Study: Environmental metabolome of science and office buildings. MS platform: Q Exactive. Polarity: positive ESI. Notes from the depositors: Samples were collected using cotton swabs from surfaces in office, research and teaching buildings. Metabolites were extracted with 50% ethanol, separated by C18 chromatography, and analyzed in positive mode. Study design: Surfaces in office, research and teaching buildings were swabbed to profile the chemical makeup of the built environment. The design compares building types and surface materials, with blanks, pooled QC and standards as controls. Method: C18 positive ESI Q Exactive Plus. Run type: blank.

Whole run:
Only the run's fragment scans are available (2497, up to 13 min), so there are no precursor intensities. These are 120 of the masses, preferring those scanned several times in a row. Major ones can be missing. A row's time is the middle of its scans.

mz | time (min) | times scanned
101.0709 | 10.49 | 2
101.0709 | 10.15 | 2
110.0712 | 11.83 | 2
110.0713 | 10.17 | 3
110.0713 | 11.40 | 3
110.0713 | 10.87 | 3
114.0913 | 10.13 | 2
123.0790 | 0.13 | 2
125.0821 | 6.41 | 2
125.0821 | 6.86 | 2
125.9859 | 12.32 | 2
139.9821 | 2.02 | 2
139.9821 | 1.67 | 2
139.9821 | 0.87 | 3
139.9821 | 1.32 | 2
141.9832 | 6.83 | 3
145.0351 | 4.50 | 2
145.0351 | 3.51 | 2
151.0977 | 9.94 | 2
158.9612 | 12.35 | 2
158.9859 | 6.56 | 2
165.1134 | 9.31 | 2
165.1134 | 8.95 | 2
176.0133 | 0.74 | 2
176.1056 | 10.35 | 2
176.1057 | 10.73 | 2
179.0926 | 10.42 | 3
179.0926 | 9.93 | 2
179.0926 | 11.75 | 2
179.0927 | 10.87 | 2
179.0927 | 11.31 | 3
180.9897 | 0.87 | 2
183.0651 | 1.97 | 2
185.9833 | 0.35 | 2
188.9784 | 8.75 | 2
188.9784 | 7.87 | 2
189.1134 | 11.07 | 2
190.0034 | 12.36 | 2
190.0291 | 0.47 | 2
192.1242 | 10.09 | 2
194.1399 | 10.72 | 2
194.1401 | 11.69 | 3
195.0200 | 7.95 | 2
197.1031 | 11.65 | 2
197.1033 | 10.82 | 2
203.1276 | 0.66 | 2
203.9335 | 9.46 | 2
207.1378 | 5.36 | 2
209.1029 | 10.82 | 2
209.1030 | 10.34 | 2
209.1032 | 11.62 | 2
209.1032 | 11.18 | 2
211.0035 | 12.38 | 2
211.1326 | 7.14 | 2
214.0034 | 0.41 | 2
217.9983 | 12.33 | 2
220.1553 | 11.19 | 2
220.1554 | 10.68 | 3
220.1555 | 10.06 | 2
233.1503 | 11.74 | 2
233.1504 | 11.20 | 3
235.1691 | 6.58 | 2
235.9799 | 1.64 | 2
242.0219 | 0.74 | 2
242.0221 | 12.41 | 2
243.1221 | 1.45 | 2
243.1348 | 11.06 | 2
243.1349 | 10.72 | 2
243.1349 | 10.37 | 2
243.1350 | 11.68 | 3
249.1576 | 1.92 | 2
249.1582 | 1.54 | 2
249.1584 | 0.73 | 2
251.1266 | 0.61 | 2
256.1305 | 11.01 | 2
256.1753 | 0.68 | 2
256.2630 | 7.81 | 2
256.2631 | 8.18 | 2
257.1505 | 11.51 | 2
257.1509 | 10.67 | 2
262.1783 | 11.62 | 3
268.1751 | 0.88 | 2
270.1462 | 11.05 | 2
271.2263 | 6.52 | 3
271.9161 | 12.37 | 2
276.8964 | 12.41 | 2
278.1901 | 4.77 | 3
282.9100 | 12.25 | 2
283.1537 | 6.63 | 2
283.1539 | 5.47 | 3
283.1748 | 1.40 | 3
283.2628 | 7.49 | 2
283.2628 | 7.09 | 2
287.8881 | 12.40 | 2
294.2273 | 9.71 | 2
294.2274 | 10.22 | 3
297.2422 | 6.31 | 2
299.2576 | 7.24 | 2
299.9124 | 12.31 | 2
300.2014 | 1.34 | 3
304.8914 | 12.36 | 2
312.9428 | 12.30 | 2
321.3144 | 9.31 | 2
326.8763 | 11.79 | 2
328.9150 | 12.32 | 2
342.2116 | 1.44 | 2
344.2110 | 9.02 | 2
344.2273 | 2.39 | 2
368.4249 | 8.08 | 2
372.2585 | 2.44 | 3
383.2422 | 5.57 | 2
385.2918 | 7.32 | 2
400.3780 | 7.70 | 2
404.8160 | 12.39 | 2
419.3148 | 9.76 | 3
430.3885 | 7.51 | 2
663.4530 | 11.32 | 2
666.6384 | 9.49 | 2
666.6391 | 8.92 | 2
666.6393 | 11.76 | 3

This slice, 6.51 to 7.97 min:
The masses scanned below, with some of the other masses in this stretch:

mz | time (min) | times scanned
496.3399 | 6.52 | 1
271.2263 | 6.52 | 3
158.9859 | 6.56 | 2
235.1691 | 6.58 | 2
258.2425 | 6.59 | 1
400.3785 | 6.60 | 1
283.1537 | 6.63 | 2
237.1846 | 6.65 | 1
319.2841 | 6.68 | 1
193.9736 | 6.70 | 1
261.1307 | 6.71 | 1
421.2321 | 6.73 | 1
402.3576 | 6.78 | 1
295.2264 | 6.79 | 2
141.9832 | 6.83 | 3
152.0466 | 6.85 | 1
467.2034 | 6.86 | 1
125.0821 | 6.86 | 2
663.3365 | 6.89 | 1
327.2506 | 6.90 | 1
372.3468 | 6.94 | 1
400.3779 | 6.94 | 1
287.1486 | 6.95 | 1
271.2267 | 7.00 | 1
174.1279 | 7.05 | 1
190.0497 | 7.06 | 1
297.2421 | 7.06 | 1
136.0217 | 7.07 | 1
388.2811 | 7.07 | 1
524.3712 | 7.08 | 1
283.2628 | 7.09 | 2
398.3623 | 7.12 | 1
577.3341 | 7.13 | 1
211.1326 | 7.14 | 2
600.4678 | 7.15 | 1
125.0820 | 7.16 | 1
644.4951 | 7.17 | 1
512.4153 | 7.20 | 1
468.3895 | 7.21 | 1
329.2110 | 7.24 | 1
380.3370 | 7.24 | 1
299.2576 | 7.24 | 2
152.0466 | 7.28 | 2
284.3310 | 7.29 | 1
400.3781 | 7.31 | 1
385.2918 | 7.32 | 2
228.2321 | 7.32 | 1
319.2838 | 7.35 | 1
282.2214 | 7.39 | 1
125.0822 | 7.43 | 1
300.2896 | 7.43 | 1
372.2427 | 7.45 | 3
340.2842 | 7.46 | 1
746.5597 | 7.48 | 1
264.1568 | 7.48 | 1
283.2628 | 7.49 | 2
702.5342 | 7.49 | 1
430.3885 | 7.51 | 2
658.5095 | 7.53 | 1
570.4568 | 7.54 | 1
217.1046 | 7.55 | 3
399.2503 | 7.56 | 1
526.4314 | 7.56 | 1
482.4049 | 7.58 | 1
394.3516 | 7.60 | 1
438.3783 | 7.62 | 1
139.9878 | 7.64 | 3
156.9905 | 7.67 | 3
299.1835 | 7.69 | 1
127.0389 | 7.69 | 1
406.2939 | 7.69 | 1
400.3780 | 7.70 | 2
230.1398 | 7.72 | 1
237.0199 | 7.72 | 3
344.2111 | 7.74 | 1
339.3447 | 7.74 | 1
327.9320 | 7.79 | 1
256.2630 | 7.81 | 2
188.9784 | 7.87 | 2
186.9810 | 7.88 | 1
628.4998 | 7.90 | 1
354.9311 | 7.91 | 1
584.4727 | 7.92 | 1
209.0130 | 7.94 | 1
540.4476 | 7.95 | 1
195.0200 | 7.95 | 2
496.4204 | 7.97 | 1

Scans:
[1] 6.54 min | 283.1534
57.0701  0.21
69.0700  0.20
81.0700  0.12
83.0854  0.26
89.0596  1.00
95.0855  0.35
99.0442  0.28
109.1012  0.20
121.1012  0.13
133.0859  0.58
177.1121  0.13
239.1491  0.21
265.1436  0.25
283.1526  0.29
Composition C15H23O5+; not identified further.
Assigned peaks: 283.1526 C15H23O5+ precursor | 265.1436 C15H21O4+ (loss of H2O) | 177.1121 C8H17O4+ | 133.0859 C6H13O3+ | 121.1012 C9H13+ | 109.1012 C8H13+ | 99.0442 C5H7O2+ | 95.0855 C7H11+ | 89.0596 C4H9O2+ | 83.0854 C6H11+ | 81.0700 C6H9+ | 69.0700 C5H9+ | 57.0701 C4H9+

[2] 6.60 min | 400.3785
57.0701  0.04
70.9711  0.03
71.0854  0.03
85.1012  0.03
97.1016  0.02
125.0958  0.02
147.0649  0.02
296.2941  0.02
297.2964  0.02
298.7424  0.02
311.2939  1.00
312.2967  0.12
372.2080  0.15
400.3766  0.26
Composition C24H50NO3+; not identified further.
Assigned peaks: 400.3766 C24H50NO3+ precursor | 311.2939 C20H39O2+ (loss of C4H11NO)
Chance of each structure for C24H50NO3 [M]+: 2-hydroxyethyl-dimethyl-(2-octadecanoyloxyethyl)azanium, CCCCCCCCCCCCCCCCCC(=O)OCC[N+](C)(C)CCO, p=0.42 | other, p=0.58

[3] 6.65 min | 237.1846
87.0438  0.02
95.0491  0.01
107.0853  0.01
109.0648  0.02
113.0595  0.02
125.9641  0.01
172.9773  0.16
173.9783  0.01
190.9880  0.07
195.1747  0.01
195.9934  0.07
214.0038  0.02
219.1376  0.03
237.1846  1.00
Likely formula C15H24O2 ([M+H]+, ion C15H25O2+).

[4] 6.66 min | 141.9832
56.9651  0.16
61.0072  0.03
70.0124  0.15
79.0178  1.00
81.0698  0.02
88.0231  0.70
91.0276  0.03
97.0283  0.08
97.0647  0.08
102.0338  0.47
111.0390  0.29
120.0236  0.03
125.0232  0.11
Likely chromium adduct ion: CrC2H6N2O2+. A better scan would help confirm this.

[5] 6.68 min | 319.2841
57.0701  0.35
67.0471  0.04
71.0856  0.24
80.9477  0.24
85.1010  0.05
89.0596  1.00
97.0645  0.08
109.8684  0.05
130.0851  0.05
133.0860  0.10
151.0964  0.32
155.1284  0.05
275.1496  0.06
Neutral formula C18H38O4 ([M+H]+); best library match Triethylene Glycol Monododecyl Ether, SMILES CCCCCCCCCCCCOCCOCCOCCO. The spectrum does not place double bonds or branches.
Assigned peaks: 151.0964 C6H15O4+ | 85.1010 C6H13+ | 71.0856 C5H11+ | 57.0701 C4H9+

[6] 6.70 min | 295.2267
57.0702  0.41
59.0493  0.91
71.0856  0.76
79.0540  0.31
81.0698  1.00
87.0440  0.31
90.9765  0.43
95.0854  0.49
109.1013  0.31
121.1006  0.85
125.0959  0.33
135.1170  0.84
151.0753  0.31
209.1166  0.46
Composition C18H31O3+; not identified further.
Assigned peaks: 209.1166 C12H17O3+ (loss of C6H14) | 151.0753 C9H11O2+ | 135.1170 C10H15+ | 125.0959 C8H13O+ | 121.1006 C9H13+ | 109.1013 C8H13+ | 95.0854 C7H11+ | 87.0440 C4H7O2+ | 81.0698 C6H9+ | 79.0540 C6H7+ | 71.0856 C5H11+ | 59.0493 C3H7O+ | 57.0702 C4H9+

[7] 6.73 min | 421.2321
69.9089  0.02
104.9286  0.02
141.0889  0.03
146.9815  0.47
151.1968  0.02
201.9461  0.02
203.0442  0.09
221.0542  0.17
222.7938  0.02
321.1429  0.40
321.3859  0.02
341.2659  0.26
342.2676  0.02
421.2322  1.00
Likely formula C18H39O7P ([M+Na]+, ion C18H39NaO7P+). Likely class: Organic phosphoric acids and derivatives.
Assigned peaks: 421.2322 C18H39NaO7P+ precursor | 341.2659 C18H38NaO4+ (loss of HPO3) | 321.1429 C12H27NaO6P+ | 221.0542 C6H15NaO5P+ | 203.0442 C6H13NaO4P+ | 146.9815 C2H5NaO4P+ | 141.0889 C6H14NaO2+
Chance of each structure for C18H39O7P [M+Na]+: Tri(butoxyethyl)phosphate, CCCCOCCOP(=O)(OCCOCCCC)OCCOCCCC, p=0.17 | other, p=0.83

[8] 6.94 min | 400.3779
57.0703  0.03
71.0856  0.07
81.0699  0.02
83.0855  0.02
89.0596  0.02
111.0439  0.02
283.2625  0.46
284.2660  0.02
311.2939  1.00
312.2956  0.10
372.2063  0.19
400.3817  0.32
Composition C24H50NO3+; not identified further.
Assigned peaks: 400.3817 C24H50NO3+ precursor | 311.2939 C20H39O2+ (loss of C4H11NO) | 283.2625 C18H35O2+ | 71.0856 C5H11+
Chance of each structure for C24H50NO3 [M]+: 2-hydroxyethyl-dimethyl-(2-octadecanoyloxyethyl)azanium, CCCCCCCCCCCCCCCCCC(=O)OCC[N+](C)(C)CCO, p=0.42 | other, p=0.58

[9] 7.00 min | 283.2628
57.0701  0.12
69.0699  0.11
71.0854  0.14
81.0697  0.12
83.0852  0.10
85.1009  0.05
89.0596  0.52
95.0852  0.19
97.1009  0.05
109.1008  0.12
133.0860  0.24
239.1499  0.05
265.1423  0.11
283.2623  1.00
Composition C18H35O2+; not identified further.
Assigned peaks: 283.2623 C18H35O2+ precursor | 109.1008 C8H13+ | 97.1009 C7H13+ | 95.0852 C7H11+ | 85.1009 C6H13+ | 83.0852 C6H11+ | 81.0697 C6H9+ | 71.0854 C5H11+ | 69.0699 C5H9+ | 57.0701 C4H9+

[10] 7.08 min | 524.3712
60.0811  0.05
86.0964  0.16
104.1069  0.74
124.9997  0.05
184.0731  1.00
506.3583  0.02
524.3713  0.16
Level 3: LPC 18:0 | C26H54NO7P | [M+H]+. Branching and the place of the chain on the backbone are not determined.
Assigned peaks: 524.3713 C26H55NO7P+ precursor | 184.0731 C5H15NO4P+ | 124.9997 C2H6O4P+ | 104.1069 C5H14NO+ | 86.0964 C5H12N+ | 60.0811 C3H10N+

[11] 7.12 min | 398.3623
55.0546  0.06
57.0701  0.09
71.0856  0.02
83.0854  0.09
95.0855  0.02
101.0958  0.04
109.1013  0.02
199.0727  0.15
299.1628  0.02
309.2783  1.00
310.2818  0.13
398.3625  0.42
Composition C24H48NO3+; not identified further. Likely class: Fatty Acyls.
Assigned peaks: 398.3625 C24H48NO3+ precursor | 309.2783 C20H37O2+ (loss of C4H11NO) | 101.0958 C6H13O+ | 83.0854 C6H11+ | 57.0701 C4H9+ | 55.0546 C4H7+
Chance of each structure for C24H48NO3 [M]+: CCCCCCCCC=CCCCCCCCC(=O)OCC[N+](C)(C)CCO, p=0.46 | other, p=0.54

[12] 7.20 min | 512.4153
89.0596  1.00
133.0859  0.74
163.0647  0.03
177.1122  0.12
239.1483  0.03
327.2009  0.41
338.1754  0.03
Likely formula C26H54O8 ([M+NH4]+, ion C26H58NO8+). Likely class: Organooxygen compounds.
Assigned peaks: 327.2009 C14H31O8+ | 177.1122 C8H17O4+ | 133.0859 C6H13O3+ | 89.0596 C4H9O2+

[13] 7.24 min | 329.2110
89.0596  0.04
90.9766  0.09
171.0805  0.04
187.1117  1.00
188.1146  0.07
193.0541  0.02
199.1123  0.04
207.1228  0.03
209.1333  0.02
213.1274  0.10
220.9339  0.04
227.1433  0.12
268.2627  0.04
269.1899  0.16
Likely formula C21H28O3 ([M+H]+, ion C21H29O3+). Likely class: Prenol lipids.
Assigned peaks: 269.1899 C19H25O+ (loss of C2H4O2) | 227.1433 C16H19O+ | 213.1274 C15H17O+ | 199.1123 C14H15O+ | 187.1117 C13H15O+ | 171.0805 C12H11O+
Chance of each structure for C21H28O3 [M+H]+: methyl 7-oxodehydroabietate, COC(=O)C1(C)CCCC2(C)c3ccc(C(C)C)cc3C(=O)CC12, p=0.49 | COC(=O)C1(C)CCCC2(C)c3cc(O)c(C(C)C)cc3C=CC12, p=0.14 | C=C(C)c1cc(O)cc2c1CCC1C(C)(C(=O)OC)CCCC21C, p=0.06 | other, p=0.31

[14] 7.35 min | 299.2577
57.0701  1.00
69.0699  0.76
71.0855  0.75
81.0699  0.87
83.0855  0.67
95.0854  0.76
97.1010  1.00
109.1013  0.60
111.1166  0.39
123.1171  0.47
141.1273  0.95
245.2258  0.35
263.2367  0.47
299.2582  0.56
Composition C18H35O3+; not identified further. Likely class: Fatty Acyls.
Assigned peaks: 299.2582 C18H35O3+ precursor | 263.2367 C18H31O+ (loss of 2 H2O) | 245.2258 C18H29+ (loss of 3 H2O) | 141.1273 C9H17O+ | 123.1171 C9H15+ | 111.1166 C8H15+ | 109.1013 C8H13+ | 97.1010 C7H13+ | 95.0854 C7H11+ | 83.0855 C6H11+ | 81.0699 C6H9+ | 71.0855 C5H11+ | 69.0699 C5H9+ | 57.0701 C4H9+

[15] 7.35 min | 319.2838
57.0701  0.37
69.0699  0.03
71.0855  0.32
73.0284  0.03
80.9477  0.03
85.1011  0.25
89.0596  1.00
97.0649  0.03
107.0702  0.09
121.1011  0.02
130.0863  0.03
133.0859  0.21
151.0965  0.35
Putatively Triethylene Glycol Monododecyl Ether (C18H38O4, [M+H]+): CCCCCCCCCCCCOCCOCCOCCO Chain isomers are possible.
Assigned peaks: 151.0965 C6H15O4+ | 107.0702 C4H11O3+ | 85.1011 C6H13+ | 71.0855 C5H11+ | 57.0701 C4H9+

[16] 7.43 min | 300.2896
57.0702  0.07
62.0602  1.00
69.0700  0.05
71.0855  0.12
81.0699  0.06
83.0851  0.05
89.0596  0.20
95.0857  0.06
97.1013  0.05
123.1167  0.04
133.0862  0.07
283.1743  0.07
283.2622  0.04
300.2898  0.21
C18H37NO2, seen as [M+H]+. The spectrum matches Palmitoylethanolamide, CCCCCCCCCCCCCCCC(=O)NCCO (MSI level 2). Chain, branch and double-bond positions are not determined. Class: Organic acids and derivatives > Carboximidic acids and derivatives.
Assigned peaks: 300.2898 C18H38NO2+ precursor | 283.2622 C18H35O2+ (loss of NH3) | 123.1167 C9H15+ | 97.1013 C7H13+ | 95.0857 C7H11+ | 83.0851 C6H11+ | 81.0699 C6H9+ | 71.0855 C5H11+ | 69.0700 C5H9+ | 62.0602 C2H8NO+ | 57.0702 C4H9+

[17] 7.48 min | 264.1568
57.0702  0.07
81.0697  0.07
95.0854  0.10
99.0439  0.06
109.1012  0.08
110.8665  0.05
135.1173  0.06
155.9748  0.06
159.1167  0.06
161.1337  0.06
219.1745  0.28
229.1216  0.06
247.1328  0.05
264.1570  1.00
Low-mass fragments fit 109.1012 C8H13+, 99.0439 C5H7O2+, 95.0854 C7H11+, 81.0697 C6H9+, 57.0702 C4H9+. No confident formula. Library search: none.

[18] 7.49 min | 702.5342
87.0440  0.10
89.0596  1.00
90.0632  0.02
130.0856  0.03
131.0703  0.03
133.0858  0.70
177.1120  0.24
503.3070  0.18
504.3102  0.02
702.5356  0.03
Ion formula probably C35H76NO12+.
Assigned peaks: 702.5356 C35H76NO12+ precursor | 503.3070 C22H47O12+ | 177.1120 C8H17O4+ | 133.0858 C6H13O3+ | 89.0596 C4H9O2+ | 87.0440 C4H7O2+
Chance of each structure for C35H72O12 [M+NH4]+: CCCCCCCCCCCCCOCCOCCOCCOCCOCCOCCOCCOCCOCCOCCOCCO, p=0.41 | other, p=0.59

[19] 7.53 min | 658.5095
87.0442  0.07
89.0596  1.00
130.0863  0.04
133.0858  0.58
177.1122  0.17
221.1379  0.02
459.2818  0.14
Likely formula C33H68O11 ([M+NH4]+, ion C33H72NO11+). Likely class: Organooxygen compounds.
Assigned peaks: 177.1122 C8H17O4+ | 133.0858 C6H13O3+ | 89.0596 C4H9O2+ | 87.0442 C4H7O2+
Chance of each structure for C33H68O11 [M+NH4]+: C13-Alcohol-10-ethoxylate, CCCCCCCCCCCCCOCCOCCOCCOCCOCCOCCOCCOCCOCCOCCO, p=0.23 | CCCCCCCCCCCC(C)OCCOCCOCCOCCOCCOCCOCCOCCOCCOCCO, p=0.20 | CC(C)CCCCCCCCCCOCCOCCOCCOCCOCCOCCOCCOCCOCCOCCO, p=0.05 | other, p=0.52

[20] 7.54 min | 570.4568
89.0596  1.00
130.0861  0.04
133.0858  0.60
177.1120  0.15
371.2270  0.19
Likely formula C29H60O9 ([M+NH4]+, ion C29H64NO9+). Likely class: Organooxygen compounds.
Assigned peaks: 371.2270 C16H35O9+ | 177.1120 C8H17O4+ | 133.0858 C6H13O3+ | 89.0596 C4H9O2+
Chance of each structure for C29H60O9 [M+NH4]+: CCCCCCCCCCCC(C)OCCOCCOCCOCCOCCOCCOCCOCCO, p=0.26 | CCCCCCCCCCCCCOCCOCCOCCOCCOCCOCCOCCOCCO, p=0.14 | CCCCCCCCCCC(CC)OCCOCCOCCOCCOCCOCCOCCOCCO (in silico), p=0.04 | CCCCCCC(CCCCCC)OCCOCCOCCOCCOCCOCCOCCOCCO (in silico), p=0.03 | other, p=0.53

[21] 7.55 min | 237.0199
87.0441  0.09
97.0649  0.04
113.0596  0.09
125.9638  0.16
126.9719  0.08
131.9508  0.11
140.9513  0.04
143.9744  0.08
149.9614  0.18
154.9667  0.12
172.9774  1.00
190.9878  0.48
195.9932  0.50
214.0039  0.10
Likely inorganic or metal-containing ion.

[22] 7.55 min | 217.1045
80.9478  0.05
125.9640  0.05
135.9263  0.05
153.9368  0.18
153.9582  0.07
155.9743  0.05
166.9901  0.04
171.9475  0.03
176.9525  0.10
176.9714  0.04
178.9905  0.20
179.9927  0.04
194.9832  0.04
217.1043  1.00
Likely inorganic or metal-containing ion. A better scan would help confirm this.

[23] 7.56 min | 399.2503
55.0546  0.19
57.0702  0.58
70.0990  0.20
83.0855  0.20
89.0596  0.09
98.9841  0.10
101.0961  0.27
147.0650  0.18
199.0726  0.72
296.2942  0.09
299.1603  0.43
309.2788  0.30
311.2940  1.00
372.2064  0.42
Composition C18H40O7P+; not identified further.

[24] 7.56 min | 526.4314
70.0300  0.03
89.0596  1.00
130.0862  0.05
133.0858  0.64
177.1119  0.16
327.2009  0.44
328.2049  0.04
Likely formula C27H56O8 ([M+NH4]+, ion C27H60NO8+). Likely class: Organooxygen compounds.
Assigned peaks: 327.2009 C14H31O8+
Chance of each structure for C27H56O8 [M+NH4]+: CCCCCCCCCCCCCOCCOCCOCCOCCOCCOCCOCCO, p=0.19 | CCCCCCCCCCCC(C)OCCOCCOCCOCCOCCOCCOCCO (in silico), p=0.10 | other, p=0.71

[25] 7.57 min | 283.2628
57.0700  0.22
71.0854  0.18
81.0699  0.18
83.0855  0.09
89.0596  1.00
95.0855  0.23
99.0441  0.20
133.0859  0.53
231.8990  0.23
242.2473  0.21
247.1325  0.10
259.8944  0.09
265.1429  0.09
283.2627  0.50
Comes out with scan 16, and the two masses fit one molecule, C18H37NO2, as [M+H]+ there and [M+H-NH3]+ here. That would make the ion C18H35O2+.
Assigned peaks: 283.2627 C18H35O2+ precursor | 99.0441 C5H7O2+ | 95.0855 C7H11+ | 83.0855 C6H11+ | 81.0699 C6H9+ | 71.0854 C5H11+ | 57.0700 C4H9+

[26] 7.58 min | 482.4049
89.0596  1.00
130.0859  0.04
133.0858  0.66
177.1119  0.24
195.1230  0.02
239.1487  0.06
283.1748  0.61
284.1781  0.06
Likely formula C25H52O7 ([M+NH4]+, ion C25H56NO7+). Likely class: Organooxygen compounds.
Assigned peaks: 283.1748 C12H27O7+ | 239.1487 C10H23O6+
Chance of each structure for C25H52O7 [M+NH4]+: CCCCCCCCCCCCCOCCOCCOCCOCCOCCOCCO, p=0.27 | CCCCCCCCCCCC(C)OCCOCCOCCOCCOCCOCCO (in silico), p=0.08 | other, p=0.65

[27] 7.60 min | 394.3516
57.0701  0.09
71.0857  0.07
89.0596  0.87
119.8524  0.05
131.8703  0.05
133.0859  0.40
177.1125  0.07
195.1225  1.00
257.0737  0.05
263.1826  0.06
Likely formula C21H44O5 ([M+NH4]+, ion C21H48NO5+).
Assigned peaks: 195.1225 C8H19O5+ | 71.0857 C5H11+ | 57.0701 C4H9+
Chance of each structure for C21H44O5 [M+NH4]+: 2-[2-[2-(2-tridecoxyethoxy)ethoxy]ethoxy]ethanol, CCCCCCCCCCCCCOCCOCCOCCOCCO, p=0.13 | 2-[2-[2-(2-tridecan-7-yloxyethoxy)ethoxy]ethoxy]ethanol, CCCCCCC(CCCCCC)OCCOCCOCCOCCO, p=0.06 | CCCCCCCCCCCC(C)OCCOCCOCCOCCO (in silico), p=0.04 | other, p=0.77

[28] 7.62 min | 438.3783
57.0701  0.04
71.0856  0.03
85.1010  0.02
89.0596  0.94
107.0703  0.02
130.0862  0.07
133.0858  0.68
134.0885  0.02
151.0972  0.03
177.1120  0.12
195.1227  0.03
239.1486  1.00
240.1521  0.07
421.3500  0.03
Likely formula C23H48O6 ([M+NH4]+, ion C23H52NO6+). Likely class: Organooxygen compounds.
Assigned peaks: 239.1486 C10H23O6+ | 57.0701 C4H9+
Chance of each structure for C23H48O6 [M+NH4]+: 2-[2-[2-[2-(2-tridecoxyethoxy)ethoxy]ethoxy]ethoxy]ethanol, CCCCCCCCCCCCCOCCOCCOCCOCCOCCO, p=0.20 | CCCCCCCCCCCC(C)OCCOCCOCCOCCOCCO (in silico), p=0.11 | other, p=0.69

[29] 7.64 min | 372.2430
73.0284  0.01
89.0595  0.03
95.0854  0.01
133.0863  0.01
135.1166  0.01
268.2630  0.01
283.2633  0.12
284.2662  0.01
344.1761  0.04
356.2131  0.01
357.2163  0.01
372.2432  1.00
Ion formula probably C25H30N3+.

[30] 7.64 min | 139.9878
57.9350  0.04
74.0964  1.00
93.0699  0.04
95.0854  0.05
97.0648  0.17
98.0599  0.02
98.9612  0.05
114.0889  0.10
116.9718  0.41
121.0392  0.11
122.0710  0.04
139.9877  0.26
Likely inorganic or metal-containing ion. A better scan would help confirm this.

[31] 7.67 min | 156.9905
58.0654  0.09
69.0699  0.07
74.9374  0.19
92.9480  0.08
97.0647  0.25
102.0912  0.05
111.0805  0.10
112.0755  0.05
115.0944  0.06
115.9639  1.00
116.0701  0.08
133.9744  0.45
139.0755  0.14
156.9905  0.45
Likely inorganic or metal-containing ion. A better scan would help confirm this.

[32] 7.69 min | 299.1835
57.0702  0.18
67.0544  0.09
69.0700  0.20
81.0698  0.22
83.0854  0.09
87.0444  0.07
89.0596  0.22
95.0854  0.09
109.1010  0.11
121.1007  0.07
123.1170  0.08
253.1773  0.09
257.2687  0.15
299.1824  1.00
Mass differences fit CH2O2 to 253.1773. Low-mass fragments fit 123.1170 C9H15+, 121.1007 C9H13+, 109.1010 C8H13+, 95.0854 C7H11+, 89.0596 C4H9O2+, 87.0444 C4H7O2+, 83.0854 C6H11+, 81.0698 C6H9+, 69.0700 C5H9+, 67.0544 C5H7+, 57.0702 C4H9+. No confident formula. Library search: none.

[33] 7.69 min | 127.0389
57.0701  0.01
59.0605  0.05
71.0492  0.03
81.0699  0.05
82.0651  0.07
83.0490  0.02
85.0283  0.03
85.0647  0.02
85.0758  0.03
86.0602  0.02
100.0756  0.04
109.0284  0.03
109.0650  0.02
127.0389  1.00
Composition C6H7O3+; not identified further.

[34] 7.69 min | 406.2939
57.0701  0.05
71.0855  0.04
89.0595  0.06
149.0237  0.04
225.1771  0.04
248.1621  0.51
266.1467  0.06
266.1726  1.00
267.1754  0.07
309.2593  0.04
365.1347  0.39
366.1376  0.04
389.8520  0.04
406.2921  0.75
Ion formula probably C22H41NNaO4+.
Assigned peaks: 406.2921 C22H41NNaO4+ precursor | 266.1726 C13H25NNaO3+ | 248.1621 C13H23NNaO2+ | 57.0701 C4H9+

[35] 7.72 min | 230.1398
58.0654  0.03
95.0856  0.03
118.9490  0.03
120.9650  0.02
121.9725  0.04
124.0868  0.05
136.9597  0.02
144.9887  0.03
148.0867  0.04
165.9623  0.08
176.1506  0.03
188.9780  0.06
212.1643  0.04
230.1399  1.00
Ion formula probably C12H16N5+. This ion alone may not settle the call.

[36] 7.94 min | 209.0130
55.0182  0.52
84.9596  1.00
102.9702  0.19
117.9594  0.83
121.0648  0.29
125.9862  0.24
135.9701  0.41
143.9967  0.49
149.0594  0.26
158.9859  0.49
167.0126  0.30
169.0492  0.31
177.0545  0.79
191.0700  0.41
Low-mass fragments fit 55.0182 C3H3O+. No confident formula. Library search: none.

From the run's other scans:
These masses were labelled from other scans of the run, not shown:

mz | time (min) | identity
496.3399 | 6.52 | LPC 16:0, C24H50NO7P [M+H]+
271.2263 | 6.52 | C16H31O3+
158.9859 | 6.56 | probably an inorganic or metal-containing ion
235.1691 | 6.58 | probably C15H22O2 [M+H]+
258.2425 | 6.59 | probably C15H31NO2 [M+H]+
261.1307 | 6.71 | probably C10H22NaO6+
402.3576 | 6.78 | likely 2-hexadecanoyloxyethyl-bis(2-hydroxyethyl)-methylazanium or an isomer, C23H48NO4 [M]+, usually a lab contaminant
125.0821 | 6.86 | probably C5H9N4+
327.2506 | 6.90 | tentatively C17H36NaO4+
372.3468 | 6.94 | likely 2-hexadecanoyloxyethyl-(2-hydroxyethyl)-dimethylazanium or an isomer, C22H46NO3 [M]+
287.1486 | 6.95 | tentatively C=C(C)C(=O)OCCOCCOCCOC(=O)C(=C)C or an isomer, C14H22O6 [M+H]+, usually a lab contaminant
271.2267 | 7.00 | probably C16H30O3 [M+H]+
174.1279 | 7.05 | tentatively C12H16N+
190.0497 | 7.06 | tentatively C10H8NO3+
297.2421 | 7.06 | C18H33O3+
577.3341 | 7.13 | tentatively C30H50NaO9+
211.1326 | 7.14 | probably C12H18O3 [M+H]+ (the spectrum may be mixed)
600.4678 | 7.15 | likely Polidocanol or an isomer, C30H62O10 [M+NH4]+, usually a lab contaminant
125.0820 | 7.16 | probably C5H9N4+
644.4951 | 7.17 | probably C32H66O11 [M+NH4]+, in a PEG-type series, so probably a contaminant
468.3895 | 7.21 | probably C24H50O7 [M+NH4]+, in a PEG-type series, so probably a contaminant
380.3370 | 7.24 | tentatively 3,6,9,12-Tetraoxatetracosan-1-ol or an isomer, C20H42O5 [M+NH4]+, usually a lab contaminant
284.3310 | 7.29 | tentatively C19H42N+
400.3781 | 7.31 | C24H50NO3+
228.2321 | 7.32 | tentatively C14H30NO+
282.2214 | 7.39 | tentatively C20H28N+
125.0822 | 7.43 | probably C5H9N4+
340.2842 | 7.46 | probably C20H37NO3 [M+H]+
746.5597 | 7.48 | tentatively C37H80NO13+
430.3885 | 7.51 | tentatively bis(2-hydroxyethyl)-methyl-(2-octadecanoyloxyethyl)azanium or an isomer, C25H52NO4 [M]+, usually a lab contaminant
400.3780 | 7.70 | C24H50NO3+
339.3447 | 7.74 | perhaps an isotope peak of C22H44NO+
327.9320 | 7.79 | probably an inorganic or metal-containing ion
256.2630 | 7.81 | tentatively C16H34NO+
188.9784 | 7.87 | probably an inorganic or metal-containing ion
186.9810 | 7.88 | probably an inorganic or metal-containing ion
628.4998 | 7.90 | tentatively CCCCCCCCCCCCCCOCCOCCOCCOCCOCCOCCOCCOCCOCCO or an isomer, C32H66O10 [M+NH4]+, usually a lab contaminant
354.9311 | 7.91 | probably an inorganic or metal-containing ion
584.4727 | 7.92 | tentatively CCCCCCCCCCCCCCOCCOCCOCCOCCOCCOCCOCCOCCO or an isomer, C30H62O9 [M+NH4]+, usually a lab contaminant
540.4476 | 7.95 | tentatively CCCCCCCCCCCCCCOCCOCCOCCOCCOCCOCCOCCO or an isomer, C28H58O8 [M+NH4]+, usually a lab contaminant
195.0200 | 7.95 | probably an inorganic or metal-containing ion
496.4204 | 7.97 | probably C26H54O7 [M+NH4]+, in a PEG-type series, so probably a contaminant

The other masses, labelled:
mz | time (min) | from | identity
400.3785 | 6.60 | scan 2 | C24H50NO3+
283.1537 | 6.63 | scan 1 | C15H23O5+
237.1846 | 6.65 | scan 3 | probably C15H24O2 [M+H]+
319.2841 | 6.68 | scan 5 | putatively Triethylene Glycol Monododecyl Ether or an isomer, C18H38O4 [M+H]+, usually a lab contaminant
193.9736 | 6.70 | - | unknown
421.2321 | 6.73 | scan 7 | probably C18H39O7P [M+Na]+
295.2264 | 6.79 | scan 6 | C18H31O3+
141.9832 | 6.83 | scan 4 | probably a chromium adduct ion
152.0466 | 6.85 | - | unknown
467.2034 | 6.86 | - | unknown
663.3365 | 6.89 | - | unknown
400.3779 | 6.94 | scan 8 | C24H50NO3+
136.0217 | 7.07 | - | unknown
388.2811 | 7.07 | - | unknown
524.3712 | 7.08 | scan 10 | LPC 18:0, C26H54NO7P [M+H]+
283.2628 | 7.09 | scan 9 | C18H35O2+
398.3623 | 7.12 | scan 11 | C24H48NO3+
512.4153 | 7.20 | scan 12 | probably C26H54O8 [M+NH4]+, in a PEG-type series, so probably a contaminant
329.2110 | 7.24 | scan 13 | probably C21H28O3 [M+H]+
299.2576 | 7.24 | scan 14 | C18H35O3+
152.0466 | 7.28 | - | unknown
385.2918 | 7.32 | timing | probably [M+Na]+ of the molecule that gives 380.3370 (tentatively 3,6,9,12-Tetraoxatetracosan-1-ol or an isomer), usually a lab contaminant
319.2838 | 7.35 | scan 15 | putatively Triethylene Glycol Monododecyl Ether or an isomer, C18H38O4 [M+H]+, usually a lab contaminant
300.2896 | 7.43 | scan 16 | putatively Palmitoylethanolamide or an isomer, C18H37NO2 [M+H]+
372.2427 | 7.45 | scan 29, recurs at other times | tentatively C25H30N3+ (perhaps background, or a peak's tail)
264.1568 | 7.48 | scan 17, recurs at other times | unknown (perhaps background, or a peak's tail)
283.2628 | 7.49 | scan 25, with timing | probably [M+H-NH3]+ of the molecule that gives 300.2896 (putatively Palmitoylethanolamide or an isomer)
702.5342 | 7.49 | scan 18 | tentatively C35H76NO12+
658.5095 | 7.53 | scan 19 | probably C33H68O11 [M+NH4]+
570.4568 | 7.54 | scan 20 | probably C29H60O9 [M+NH4]+, in a PEG-type series, so probably a contaminant
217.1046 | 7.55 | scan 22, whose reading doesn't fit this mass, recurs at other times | unknown (perhaps background, or a peak's tail)
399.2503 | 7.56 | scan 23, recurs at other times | probably C18H40O7P+ (perhaps background, or a peak's tail)
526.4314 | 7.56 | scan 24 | probably C27H56O8 [M+NH4]+, in a PEG-type series, so probably a contaminant
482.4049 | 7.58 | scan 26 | probably C25H52O7 [M+NH4]+, in a PEG-type series, so probably a contaminant
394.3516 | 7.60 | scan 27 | probably C21H44O5 [M+NH4]+, in a PEG-type series, so probably a contaminant
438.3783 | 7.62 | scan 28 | probably C23H48O6 [M+NH4]+, in a PEG-type series, so probably a contaminant
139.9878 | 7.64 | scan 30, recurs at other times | probably an inorganic or metal-containing ion (perhaps background, or a peak's tail)
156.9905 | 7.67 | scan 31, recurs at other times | probably an inorganic or metal-containing ion (perhaps background, or a peak's tail)
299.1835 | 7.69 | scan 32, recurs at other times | unknown (perhaps background, or a peak's tail)
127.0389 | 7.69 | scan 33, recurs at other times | probably C6H7O3+ (perhaps background, or a peak's tail)
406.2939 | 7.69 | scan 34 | tentatively C22H41NNaO4+
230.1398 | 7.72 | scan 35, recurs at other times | tentatively C12H16N5+ (perhaps background, or a peak's tail)
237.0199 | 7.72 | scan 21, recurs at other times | probably an inorganic or metal-containing ion (perhaps background, or a peak's tail)
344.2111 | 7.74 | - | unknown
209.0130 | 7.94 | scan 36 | unknown

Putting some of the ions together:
- At 7.24 min, 2 masses probably come from one molecule, tentatively 3,6,9,12-Tetraoxatetracosan-1-ol or an isomer (C20H42O5), usually a lab contaminant: 380.3370 [M+NH4]+ and 385.2918 [M+Na]+.
- At 7.43 min, 2 masses probably come from one molecule, putatively Palmitoylethanolamide or an isomer (C18H37NO2): 300.2896 [M+H]+ and 283.2628 [M+H-NH3]+.